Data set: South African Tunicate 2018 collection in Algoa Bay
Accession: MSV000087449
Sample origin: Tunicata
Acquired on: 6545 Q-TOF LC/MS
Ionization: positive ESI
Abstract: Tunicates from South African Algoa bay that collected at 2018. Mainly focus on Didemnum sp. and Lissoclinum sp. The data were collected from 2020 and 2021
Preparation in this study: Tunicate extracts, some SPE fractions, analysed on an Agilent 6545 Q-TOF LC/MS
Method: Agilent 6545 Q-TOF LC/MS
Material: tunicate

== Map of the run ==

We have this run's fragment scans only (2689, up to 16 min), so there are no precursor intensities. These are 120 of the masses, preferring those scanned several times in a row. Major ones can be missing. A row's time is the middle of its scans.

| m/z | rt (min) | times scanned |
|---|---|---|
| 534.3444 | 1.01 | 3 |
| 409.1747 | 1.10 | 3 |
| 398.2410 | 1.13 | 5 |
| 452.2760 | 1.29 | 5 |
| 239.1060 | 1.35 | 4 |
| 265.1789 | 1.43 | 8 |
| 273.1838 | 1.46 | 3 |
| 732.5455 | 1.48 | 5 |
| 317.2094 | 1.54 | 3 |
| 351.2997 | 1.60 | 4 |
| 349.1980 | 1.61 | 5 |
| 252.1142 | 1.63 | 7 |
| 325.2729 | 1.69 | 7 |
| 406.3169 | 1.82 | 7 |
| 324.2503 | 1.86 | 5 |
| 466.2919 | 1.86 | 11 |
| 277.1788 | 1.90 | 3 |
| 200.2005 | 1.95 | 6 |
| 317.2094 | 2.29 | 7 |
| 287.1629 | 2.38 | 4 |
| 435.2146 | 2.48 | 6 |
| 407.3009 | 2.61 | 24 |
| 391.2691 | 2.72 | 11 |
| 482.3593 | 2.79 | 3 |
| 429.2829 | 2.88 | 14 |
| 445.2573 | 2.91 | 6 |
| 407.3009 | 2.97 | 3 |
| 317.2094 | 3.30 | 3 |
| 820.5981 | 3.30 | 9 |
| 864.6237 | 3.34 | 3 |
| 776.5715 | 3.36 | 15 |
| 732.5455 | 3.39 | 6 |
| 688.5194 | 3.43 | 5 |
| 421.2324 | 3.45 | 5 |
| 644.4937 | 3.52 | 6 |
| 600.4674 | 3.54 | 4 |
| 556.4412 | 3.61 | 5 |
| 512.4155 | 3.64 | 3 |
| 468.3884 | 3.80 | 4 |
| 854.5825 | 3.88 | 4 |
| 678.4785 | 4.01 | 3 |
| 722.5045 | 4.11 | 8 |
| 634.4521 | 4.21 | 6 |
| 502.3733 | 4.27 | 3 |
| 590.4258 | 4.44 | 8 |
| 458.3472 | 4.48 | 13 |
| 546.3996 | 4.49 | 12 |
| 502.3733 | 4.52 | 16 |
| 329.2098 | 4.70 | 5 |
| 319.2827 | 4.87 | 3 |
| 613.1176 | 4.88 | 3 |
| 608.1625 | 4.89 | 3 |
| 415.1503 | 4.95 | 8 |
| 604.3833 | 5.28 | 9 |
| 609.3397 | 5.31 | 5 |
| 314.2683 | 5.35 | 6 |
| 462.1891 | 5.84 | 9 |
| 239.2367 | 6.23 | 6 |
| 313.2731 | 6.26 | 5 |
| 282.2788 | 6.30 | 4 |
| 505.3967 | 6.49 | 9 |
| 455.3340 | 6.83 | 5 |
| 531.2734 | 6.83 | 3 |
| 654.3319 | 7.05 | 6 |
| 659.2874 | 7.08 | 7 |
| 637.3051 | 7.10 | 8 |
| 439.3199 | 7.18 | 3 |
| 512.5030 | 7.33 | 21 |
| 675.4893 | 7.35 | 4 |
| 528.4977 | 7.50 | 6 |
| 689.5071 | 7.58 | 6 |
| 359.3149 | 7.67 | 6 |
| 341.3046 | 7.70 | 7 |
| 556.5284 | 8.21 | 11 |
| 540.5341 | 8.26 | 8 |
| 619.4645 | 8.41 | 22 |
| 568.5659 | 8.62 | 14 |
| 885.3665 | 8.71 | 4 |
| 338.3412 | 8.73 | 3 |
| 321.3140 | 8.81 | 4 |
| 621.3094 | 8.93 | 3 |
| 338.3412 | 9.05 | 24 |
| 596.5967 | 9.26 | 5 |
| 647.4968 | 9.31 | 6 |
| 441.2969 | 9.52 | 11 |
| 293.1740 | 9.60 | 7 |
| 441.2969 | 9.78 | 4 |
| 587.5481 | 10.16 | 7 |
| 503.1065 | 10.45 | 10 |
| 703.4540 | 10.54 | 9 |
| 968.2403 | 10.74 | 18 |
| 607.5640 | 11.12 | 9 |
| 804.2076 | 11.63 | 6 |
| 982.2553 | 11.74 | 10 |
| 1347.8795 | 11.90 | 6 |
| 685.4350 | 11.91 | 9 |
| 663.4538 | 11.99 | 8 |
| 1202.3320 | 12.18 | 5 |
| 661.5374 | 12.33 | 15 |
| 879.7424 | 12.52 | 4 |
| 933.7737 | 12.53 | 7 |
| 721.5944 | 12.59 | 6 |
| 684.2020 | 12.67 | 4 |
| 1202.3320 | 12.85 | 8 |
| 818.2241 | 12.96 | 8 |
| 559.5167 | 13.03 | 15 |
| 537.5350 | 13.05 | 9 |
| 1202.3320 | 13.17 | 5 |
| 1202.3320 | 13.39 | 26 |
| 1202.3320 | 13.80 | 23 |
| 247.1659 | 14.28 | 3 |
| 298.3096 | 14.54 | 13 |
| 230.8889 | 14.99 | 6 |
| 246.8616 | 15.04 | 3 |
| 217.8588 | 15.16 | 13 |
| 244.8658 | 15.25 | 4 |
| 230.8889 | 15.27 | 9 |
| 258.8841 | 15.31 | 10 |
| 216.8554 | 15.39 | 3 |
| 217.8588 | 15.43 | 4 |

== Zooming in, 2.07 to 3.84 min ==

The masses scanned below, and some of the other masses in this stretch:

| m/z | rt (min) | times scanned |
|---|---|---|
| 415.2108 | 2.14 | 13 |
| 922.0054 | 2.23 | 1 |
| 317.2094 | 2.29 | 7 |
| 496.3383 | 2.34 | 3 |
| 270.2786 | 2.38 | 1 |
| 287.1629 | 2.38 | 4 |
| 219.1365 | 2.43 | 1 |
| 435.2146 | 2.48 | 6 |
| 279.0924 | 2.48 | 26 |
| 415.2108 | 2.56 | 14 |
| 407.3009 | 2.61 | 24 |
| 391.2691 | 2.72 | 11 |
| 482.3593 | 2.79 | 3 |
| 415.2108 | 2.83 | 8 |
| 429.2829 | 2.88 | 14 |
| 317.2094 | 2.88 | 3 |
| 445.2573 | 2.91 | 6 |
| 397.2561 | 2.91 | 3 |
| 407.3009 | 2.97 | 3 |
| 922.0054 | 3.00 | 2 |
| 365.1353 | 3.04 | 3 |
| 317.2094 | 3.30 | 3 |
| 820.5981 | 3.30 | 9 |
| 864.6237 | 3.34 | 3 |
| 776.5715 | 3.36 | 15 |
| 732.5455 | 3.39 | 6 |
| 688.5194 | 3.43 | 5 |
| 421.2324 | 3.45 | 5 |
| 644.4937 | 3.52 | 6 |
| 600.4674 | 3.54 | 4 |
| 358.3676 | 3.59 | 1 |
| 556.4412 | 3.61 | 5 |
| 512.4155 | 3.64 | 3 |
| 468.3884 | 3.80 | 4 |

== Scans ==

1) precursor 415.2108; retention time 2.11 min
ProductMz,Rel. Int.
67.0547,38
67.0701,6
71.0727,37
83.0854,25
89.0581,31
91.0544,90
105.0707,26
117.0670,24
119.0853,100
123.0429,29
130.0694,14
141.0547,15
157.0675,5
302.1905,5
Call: The ion is C24H31O6+.
Annotated peaks:
- 141.0547: C7H9O3+
- 123.0429: C7H7O2+
- 119.0853: C9H11+
- 91.0544: C7H7+
- 83.0854: C6H11+
- 67.0547: C5H7+
Chance of each structure for C24H32O7 [M+H-H2O]+:
- Schizandrin, COc1cc2c(c(OC)c1OC)-c1c(cc(OC)c(OC)c1OC)CC(C)(O)C(C)C2, p=0.16
- something else, p=0.84

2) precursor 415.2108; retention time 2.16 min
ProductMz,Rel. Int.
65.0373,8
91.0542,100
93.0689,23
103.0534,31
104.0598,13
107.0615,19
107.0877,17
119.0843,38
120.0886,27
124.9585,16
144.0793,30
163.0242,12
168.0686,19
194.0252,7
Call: The ion is C24H31O6+.
Annotated peaks:
- 119.0843: C9H11+
- 103.0534: C8H7+
- 93.0689: C7H9+
- 91.0542: C7H7+

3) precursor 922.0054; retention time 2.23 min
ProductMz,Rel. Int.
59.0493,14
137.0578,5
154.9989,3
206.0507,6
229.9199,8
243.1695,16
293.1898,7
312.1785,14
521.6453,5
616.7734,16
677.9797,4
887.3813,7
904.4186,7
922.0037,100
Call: Small ions: 59.0493 C3H7O+. No formula scored well. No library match.

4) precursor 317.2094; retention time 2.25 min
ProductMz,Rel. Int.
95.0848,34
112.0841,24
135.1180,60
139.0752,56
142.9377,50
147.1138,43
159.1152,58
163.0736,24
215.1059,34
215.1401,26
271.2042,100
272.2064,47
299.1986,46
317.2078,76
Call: Neutral losses: H2O to 299.1986, CH2O2 to 271.2042. Small ions: 95.0848 C7H11+. No formula scored well. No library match.

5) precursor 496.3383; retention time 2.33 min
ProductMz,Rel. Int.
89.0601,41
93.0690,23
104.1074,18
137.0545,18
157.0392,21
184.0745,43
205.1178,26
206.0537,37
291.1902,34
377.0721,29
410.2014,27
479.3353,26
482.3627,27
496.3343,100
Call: Small ions: 104.1074 C5H14NO+, 93.0690 C7H9+, 89.0601 C4H9O2+. Often a marker: 104.1074 (choline), 89.0601 (polyethylene glycol unit); isomers are possible. No formula scored well. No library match.

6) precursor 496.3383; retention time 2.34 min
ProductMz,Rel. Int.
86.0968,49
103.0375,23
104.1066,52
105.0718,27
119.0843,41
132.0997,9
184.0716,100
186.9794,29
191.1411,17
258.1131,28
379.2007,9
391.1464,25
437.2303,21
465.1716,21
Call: Level 3: LPC 16:0 | C24H50NO7P | [M+H]+. The spectrum gives chain length, not branching or attachment site.
Annotated peaks:
- 184.0716: C5H15NO4P+
- 119.0843: C9H11+
- 104.1066: C5H14NO+
- 86.0968: C5H12N+

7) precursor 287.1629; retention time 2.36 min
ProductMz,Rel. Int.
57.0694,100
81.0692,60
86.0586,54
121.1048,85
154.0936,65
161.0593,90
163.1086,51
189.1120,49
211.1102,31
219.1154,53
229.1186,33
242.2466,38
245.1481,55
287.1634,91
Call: Small ions: 81.0692 C6H9+, 57.0694 C4H9+. No formula scored well. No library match.

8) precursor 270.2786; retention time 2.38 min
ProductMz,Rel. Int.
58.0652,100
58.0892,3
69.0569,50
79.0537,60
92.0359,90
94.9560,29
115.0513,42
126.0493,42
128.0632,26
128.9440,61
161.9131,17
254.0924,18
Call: Ion formula probably C17H36NO+. A better scan would help confirm this. Much of the strong signal is not assigned to this ion.

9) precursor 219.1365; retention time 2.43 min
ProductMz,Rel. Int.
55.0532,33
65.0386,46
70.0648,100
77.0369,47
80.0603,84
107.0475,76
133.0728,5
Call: Small ions: 70.0648 C4H8N+, 65.0386 C5H5+, 55.0532 C4H7+. Often a marker: 70.0648 (proline immonium); isomers are possible. No formula scored well. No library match.

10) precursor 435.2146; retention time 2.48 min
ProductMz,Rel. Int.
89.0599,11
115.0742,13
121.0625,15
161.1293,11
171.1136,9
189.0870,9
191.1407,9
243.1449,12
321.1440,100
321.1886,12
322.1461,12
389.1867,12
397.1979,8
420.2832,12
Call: Small ions: 89.0599 C4H9O2+. No formula scored well. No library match.

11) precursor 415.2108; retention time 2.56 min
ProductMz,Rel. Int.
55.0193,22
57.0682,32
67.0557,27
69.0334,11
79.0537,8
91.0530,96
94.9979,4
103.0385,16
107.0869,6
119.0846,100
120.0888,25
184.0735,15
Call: The ion is C24H31O6+.
Annotated peaks:
- 119.0846: C9H11+
- 103.0385: C4H7O3+
- 91.0530: C7H7+
- 79.0537: C6H7+
- 69.0334: C4H5O+

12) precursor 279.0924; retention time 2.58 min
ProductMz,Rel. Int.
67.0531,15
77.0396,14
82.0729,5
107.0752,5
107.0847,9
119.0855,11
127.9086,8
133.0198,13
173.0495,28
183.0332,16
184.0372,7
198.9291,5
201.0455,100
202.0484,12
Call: C18H15OP, seen as [M+H]+; assigned to Triphenylphosphine oxide, O=P(c1ccccc1)(c1ccccc1)c1ccccc1. Likely class: Benzene and substituted derivatives.
Annotated peaks:
- 201.0455: C12H10OP+ loss of C6H6
Chance of each structure for C18H15OP [M+H]+:
- Triphenylphosphine oxide, O=P(c1ccccc1)(c1ccccc1)c1ccccc1, p=0.94
- something else, p=0.06

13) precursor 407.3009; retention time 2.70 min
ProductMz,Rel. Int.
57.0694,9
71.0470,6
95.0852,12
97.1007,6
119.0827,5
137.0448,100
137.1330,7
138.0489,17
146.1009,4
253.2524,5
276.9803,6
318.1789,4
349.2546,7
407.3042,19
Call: Small ions: 97.1007 C7H13+, 95.0852 C7H11+, 57.0694 C4H9+. No formula scored well. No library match.

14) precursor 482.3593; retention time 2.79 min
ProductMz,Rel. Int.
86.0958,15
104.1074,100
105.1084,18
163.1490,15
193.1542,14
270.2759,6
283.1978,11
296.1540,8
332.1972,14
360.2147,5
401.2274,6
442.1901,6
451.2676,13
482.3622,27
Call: Likely the lipid LPC O-16:0 (C24H52NO6P, [M+H]+). A better scan would help confirm this.
Annotated peaks:
- 482.3622: C24H53NO6P+ precursor
- 104.1074: C5H14NO+
- 86.0958: C5H12N+

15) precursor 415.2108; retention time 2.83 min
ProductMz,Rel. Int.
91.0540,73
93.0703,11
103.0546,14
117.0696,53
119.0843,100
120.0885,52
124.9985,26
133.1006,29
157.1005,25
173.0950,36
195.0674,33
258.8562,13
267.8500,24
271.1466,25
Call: The ion is C24H31O6+.
Annotated peaks:
- 271.1466: C21H19+
- 173.0950: C12H13O+
- 157.1005: C12H13+
- 133.1006: C10H13+
- 119.0843: C9H11+
- 117.0696: C9H9+
- 103.0546: C8H7+
- 93.0703: C7H9+
- 91.0540: C7H7+

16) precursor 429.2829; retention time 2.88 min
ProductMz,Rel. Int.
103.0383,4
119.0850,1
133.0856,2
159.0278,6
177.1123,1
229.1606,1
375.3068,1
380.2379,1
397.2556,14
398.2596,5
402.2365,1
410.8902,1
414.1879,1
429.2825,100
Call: Neutral losses: CH4O to 397.2556. Small ions: 133.0856 C6H13O3+, 119.0850 C9H11+, 103.0383 C4H7O3+. Often a marker: 133.0856 (polyethylene glycol unit); isomers are possible. No formula scored well. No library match.

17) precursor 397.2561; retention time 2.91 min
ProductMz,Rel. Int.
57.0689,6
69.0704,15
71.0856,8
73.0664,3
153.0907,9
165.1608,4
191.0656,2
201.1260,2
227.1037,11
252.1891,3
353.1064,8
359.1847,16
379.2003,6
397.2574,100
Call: Small ions: 71.0856 C5H11+, 69.0704 C5H9+, 57.0689 C4H9+. No formula scored well. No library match.

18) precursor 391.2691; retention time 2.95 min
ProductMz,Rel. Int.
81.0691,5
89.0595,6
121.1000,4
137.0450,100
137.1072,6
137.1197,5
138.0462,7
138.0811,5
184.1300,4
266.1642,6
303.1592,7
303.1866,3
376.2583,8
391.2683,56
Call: Small ions: 137.1072 C8H13N2+, 89.0595 C4H9O2+. No formula scored well. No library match.

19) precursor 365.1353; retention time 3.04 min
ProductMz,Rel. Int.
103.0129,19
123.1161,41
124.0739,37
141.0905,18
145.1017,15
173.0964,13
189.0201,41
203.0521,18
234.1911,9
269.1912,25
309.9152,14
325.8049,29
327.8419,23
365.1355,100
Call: Ion formula probably C20H22NaO5+. A better scan would help confirm this. Much of the strong signal is not assigned to this ion.

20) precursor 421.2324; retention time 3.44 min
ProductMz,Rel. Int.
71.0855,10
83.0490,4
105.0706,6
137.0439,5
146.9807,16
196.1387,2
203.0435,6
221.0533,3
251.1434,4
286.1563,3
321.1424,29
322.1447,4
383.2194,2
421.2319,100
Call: [M+Na]+ of C18H39O7P: Tri(butoxyethyl)phosphate, CCCCOCCOP(=O)(OCCOCCCC)OCCOCCCC, or an isomer much like it. Likely class: Organic phosphoric acids and derivatives.
Annotated peaks:
- 421.2319: C18H39NaO7P+ precursor
- 383.2194: C17H36O7P+ loss of CH3Na
- 321.1424: C12H27NaO6P+
- 221.0533: C6H15NaO5P+
- 203.0435: C6H13NaO4P+
- 146.9807: C2H5NaO4P+
- 83.0490: C5H7O+
- 71.0855: C5H11+
Chance of each structure for C18H39O7P [M+Na]+:
- Tri(butoxyethyl)phosphate, CCCCOCCOP(=O)(OCCOCCCC)OCCOCCCC, p=0.51
- something else, p=0.49

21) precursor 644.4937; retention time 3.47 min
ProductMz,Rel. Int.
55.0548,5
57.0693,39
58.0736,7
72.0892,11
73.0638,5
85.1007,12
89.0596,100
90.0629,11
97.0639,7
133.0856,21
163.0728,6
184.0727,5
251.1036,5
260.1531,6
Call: Ion C32H70NO11+, likely [M+NH4]+ of C32H66O11; structure open. Likely class: Organooxygen compounds.
Annotated peaks:
- 133.0856: C6H13O3+
- 97.0639: C6H9O+
- 89.0596: C4H9O2+
- 85.1007: C6H13+
- 73.0638: C4H9O+
- 57.0693: C4H9+
- 55.0548: C4H7+
Chance of each structure for C32H66O11 [M+NH4]+:
- CCCCCCCCCCCCOCCOCCOCCOCCOCCOCCOCCOCCOCCOCCO, p=0.52
- something else, p=0.48

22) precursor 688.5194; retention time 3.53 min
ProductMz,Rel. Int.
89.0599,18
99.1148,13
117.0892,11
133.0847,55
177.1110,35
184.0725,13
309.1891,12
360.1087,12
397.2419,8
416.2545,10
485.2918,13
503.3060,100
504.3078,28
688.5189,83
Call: Ion formula probably C34H74NO12+. Likely class: Organooxygen compounds.
Annotated peaks:
- 688.5189: C34H74NO12+ precursor
- 503.3060: C22H47O12+
- 309.1891: C14H29O7+
- 177.1110: C8H17O4+
- 133.0847: C6H13O3+
- 89.0599: C4H9O2+
Chance of each structure for C34H70O12 [M+NH4]+:
- CCCCCCCCCCCCOCCOCCOCCOCCOCCOCCOCCOCCOCCOCCOCCO, p=0.18
- something else, p=0.82

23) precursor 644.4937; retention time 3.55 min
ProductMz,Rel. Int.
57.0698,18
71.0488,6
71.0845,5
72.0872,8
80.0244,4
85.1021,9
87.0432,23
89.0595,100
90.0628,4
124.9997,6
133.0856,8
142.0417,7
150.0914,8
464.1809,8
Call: Ion C32H70NO11+, likely [M+NH4]+ of C32H66O11; structure open. Likely class: Organooxygen compounds.
Annotated peaks:
- 150.0914: C9H12NO+
- 133.0856: C6H13O3+
- 89.0595: C4H9O2+
- 87.0432: C4H7O2+
- 71.0845: C5H11+
- 71.0488: C4H7O+
- 57.0698: C4H9+
Chance of each structure for C32H66O11 [M+NH4]+:
- CCCCCCCCCCCCOCCOCCOCCOCCOCCOCCOCCOCCOCCOCCO, p=0.57
- something else, p=0.43

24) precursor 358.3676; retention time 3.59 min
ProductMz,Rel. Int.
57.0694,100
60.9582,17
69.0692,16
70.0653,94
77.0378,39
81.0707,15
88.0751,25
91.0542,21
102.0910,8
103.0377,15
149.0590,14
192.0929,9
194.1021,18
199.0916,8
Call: The ion is C22H48NO2+.
Annotated peaks:
- 69.0692: C5H9+
- 57.0694: C4H9+

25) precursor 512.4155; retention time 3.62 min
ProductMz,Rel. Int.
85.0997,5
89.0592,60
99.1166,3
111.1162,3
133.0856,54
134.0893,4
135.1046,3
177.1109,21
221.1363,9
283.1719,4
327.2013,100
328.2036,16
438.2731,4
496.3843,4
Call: Ion C26H58NO8+, likely [M+NH4]+ of C26H54O8; structure open. Likely class: Organooxygen compounds.
Annotated peaks:
- 327.2013: C14H31O8+
- 221.1363: C10H21O5+
- 177.1109: C8H17O4+
- 133.0856: C6H13O3+
- 89.0592: C4H9O2+
Chance of each structure for C26H54O8 [M+NH4]+:
- Dodecylheptaglycol, CCCCCCCCCCCCOCCOCCOCCOCCOCCOCCOCCO, p=0.28
- CCCCCCCCCCC(C)OCCOCCOCCOCCOCCOCCOCCO (in silico), p=0.05
- something else, p=0.67

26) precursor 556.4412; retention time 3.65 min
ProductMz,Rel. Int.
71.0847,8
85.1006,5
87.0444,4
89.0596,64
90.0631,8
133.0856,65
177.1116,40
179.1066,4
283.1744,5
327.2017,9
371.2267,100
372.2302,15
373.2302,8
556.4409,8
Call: Tentatively Octaethylene glycol monododecyl ether, CCCCCCCCCCCCOCCOCCOCCOCCOCCOCCOCCOCCO or a related isomer (C28H58O9, [M+NH4]+). Likely class: Organooxygen compounds.
Annotated peaks:
- 556.4409: C28H62NO9+ precursor
- 371.2267: C16H35O9+
- 327.2017: C14H31O8+
- 283.1744: C12H27O7+
- 179.1066: C11H15O2+
- 177.1116: C8H17O4+
- 133.0856: C6H13O3+
- 89.0596: C4H9O2+
- 87.0444: C4H7O2+
- 85.1006: C6H13+
- 71.0847: C5H11+
Chance of each structure for C28H58O9 [M+NH4]+:
- Octaethylene glycol monododecyl ether, CCCCCCCCCCCCOCCOCCOCCOCCOCCOCCOCCOCCO, p=0.43
- CCCCCCCCCCC(C)OCCOCCOCCOCCOCCOCCOCCOCCO (in silico), p=0.04
- CCCCCCCCCC(CC)OCCOCCOCCOCCOCCOCCOCCOCCO (in silico), p=0.03
- something else, p=0.50

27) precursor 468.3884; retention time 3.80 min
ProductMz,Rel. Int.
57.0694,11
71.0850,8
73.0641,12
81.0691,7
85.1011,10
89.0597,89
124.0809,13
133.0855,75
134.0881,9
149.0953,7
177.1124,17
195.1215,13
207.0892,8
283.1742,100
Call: Ion C24H54NO7+, likely [M+NH4]+ of C24H50O7; structure open. Likely class: Organooxygen compounds.
Annotated peaks:
- 283.1742: C12H27O7+
- 195.1215: C8H19O5+
- 149.0953: C10H13O+
- 85.1011: C6H13+
- 81.0691: C6H9+
- 73.0641: C4H9O+
- 71.0850: C5H11+
- 57.0694: C4H9+
Chance of each structure for C24H50O7 [M+NH4]+:
- Hexaethylene glycol monododecyl ether, CCCCCCCCCCCCOCCOCCOCCOCCOCCOCCO, p=0.38
- CCCCCCCCCCC(C)OCCOCCOCCOCCOCCOCCO (in silico), p=0.05
- something else, p=0.57

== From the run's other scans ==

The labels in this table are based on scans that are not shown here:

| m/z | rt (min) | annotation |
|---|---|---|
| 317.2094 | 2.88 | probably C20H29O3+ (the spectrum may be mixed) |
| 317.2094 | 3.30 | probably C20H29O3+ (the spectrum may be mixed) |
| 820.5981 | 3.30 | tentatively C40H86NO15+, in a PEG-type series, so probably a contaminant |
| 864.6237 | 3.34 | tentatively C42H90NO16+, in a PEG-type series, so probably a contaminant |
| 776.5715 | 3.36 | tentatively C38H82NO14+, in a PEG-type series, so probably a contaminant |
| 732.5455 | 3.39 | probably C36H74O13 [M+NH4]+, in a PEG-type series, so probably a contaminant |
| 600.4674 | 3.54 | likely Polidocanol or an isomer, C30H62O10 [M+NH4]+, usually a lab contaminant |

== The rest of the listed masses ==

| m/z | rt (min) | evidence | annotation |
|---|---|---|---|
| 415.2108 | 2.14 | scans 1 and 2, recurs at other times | C24H31O6+ (perhaps background, or a peak's tail) |
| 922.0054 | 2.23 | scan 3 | not assigned |
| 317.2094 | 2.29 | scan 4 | not assigned |
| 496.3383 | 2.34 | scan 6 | LPC 16:0, C24H50NO7P [M+H]+ |
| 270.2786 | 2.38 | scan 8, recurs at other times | tentatively C17H36NO+ (the spectrum may be mixed) (perhaps background, or a peak's tail) |
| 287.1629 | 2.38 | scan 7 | not assigned |
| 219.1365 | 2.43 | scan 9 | not assigned |
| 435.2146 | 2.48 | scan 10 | not assigned |
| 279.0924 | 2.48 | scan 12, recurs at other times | Triphenylphosphine oxide, C18H15OP [M+H]+, usually a lab contaminant (perhaps background, or a peak's tail) |
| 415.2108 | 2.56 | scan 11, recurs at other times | C24H31O6+ (perhaps background, or a peak's tail) |
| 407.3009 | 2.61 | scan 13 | not assigned |
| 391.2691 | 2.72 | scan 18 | not assigned |
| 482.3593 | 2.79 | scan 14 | likely LPC O-16:0, C24H52NO6P [M+H]+ |
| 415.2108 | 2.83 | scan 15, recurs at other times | C24H31O6+ (perhaps background, or a peak's tail) |
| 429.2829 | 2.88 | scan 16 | not assigned |
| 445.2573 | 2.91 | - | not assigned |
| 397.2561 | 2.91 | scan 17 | not assigned |
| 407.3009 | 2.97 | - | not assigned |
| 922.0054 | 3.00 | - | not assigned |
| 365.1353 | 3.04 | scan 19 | tentatively C20H22NaO5+ (the spectrum may be mixed) |
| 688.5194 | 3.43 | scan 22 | tentatively C34H74NO12+, in a PEG-type series, so probably a contaminant |
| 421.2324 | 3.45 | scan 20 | Tri(butoxyethyl)phosphate or an isomer, C18H39O7P [M+Na]+, usually a lab contaminant |
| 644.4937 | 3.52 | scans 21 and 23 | probably C32H66O11 [M+NH4]+, in a PEG-type series, so probably a contaminant |
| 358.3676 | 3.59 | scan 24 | C22H48NO2+ |
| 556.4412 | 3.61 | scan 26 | tentatively Octaethylene glycol monododecyl ether or an isomer, C28H58O9 [M+NH4]+, usually a lab contaminant |
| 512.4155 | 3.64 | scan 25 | probably C26H54O8 [M+NH4]+, in a PEG-type series, so probably a contaminant |
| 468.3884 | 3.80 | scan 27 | probably C24H50O7 [M+NH4]+, in a PEG-type series, so probably a contaminant |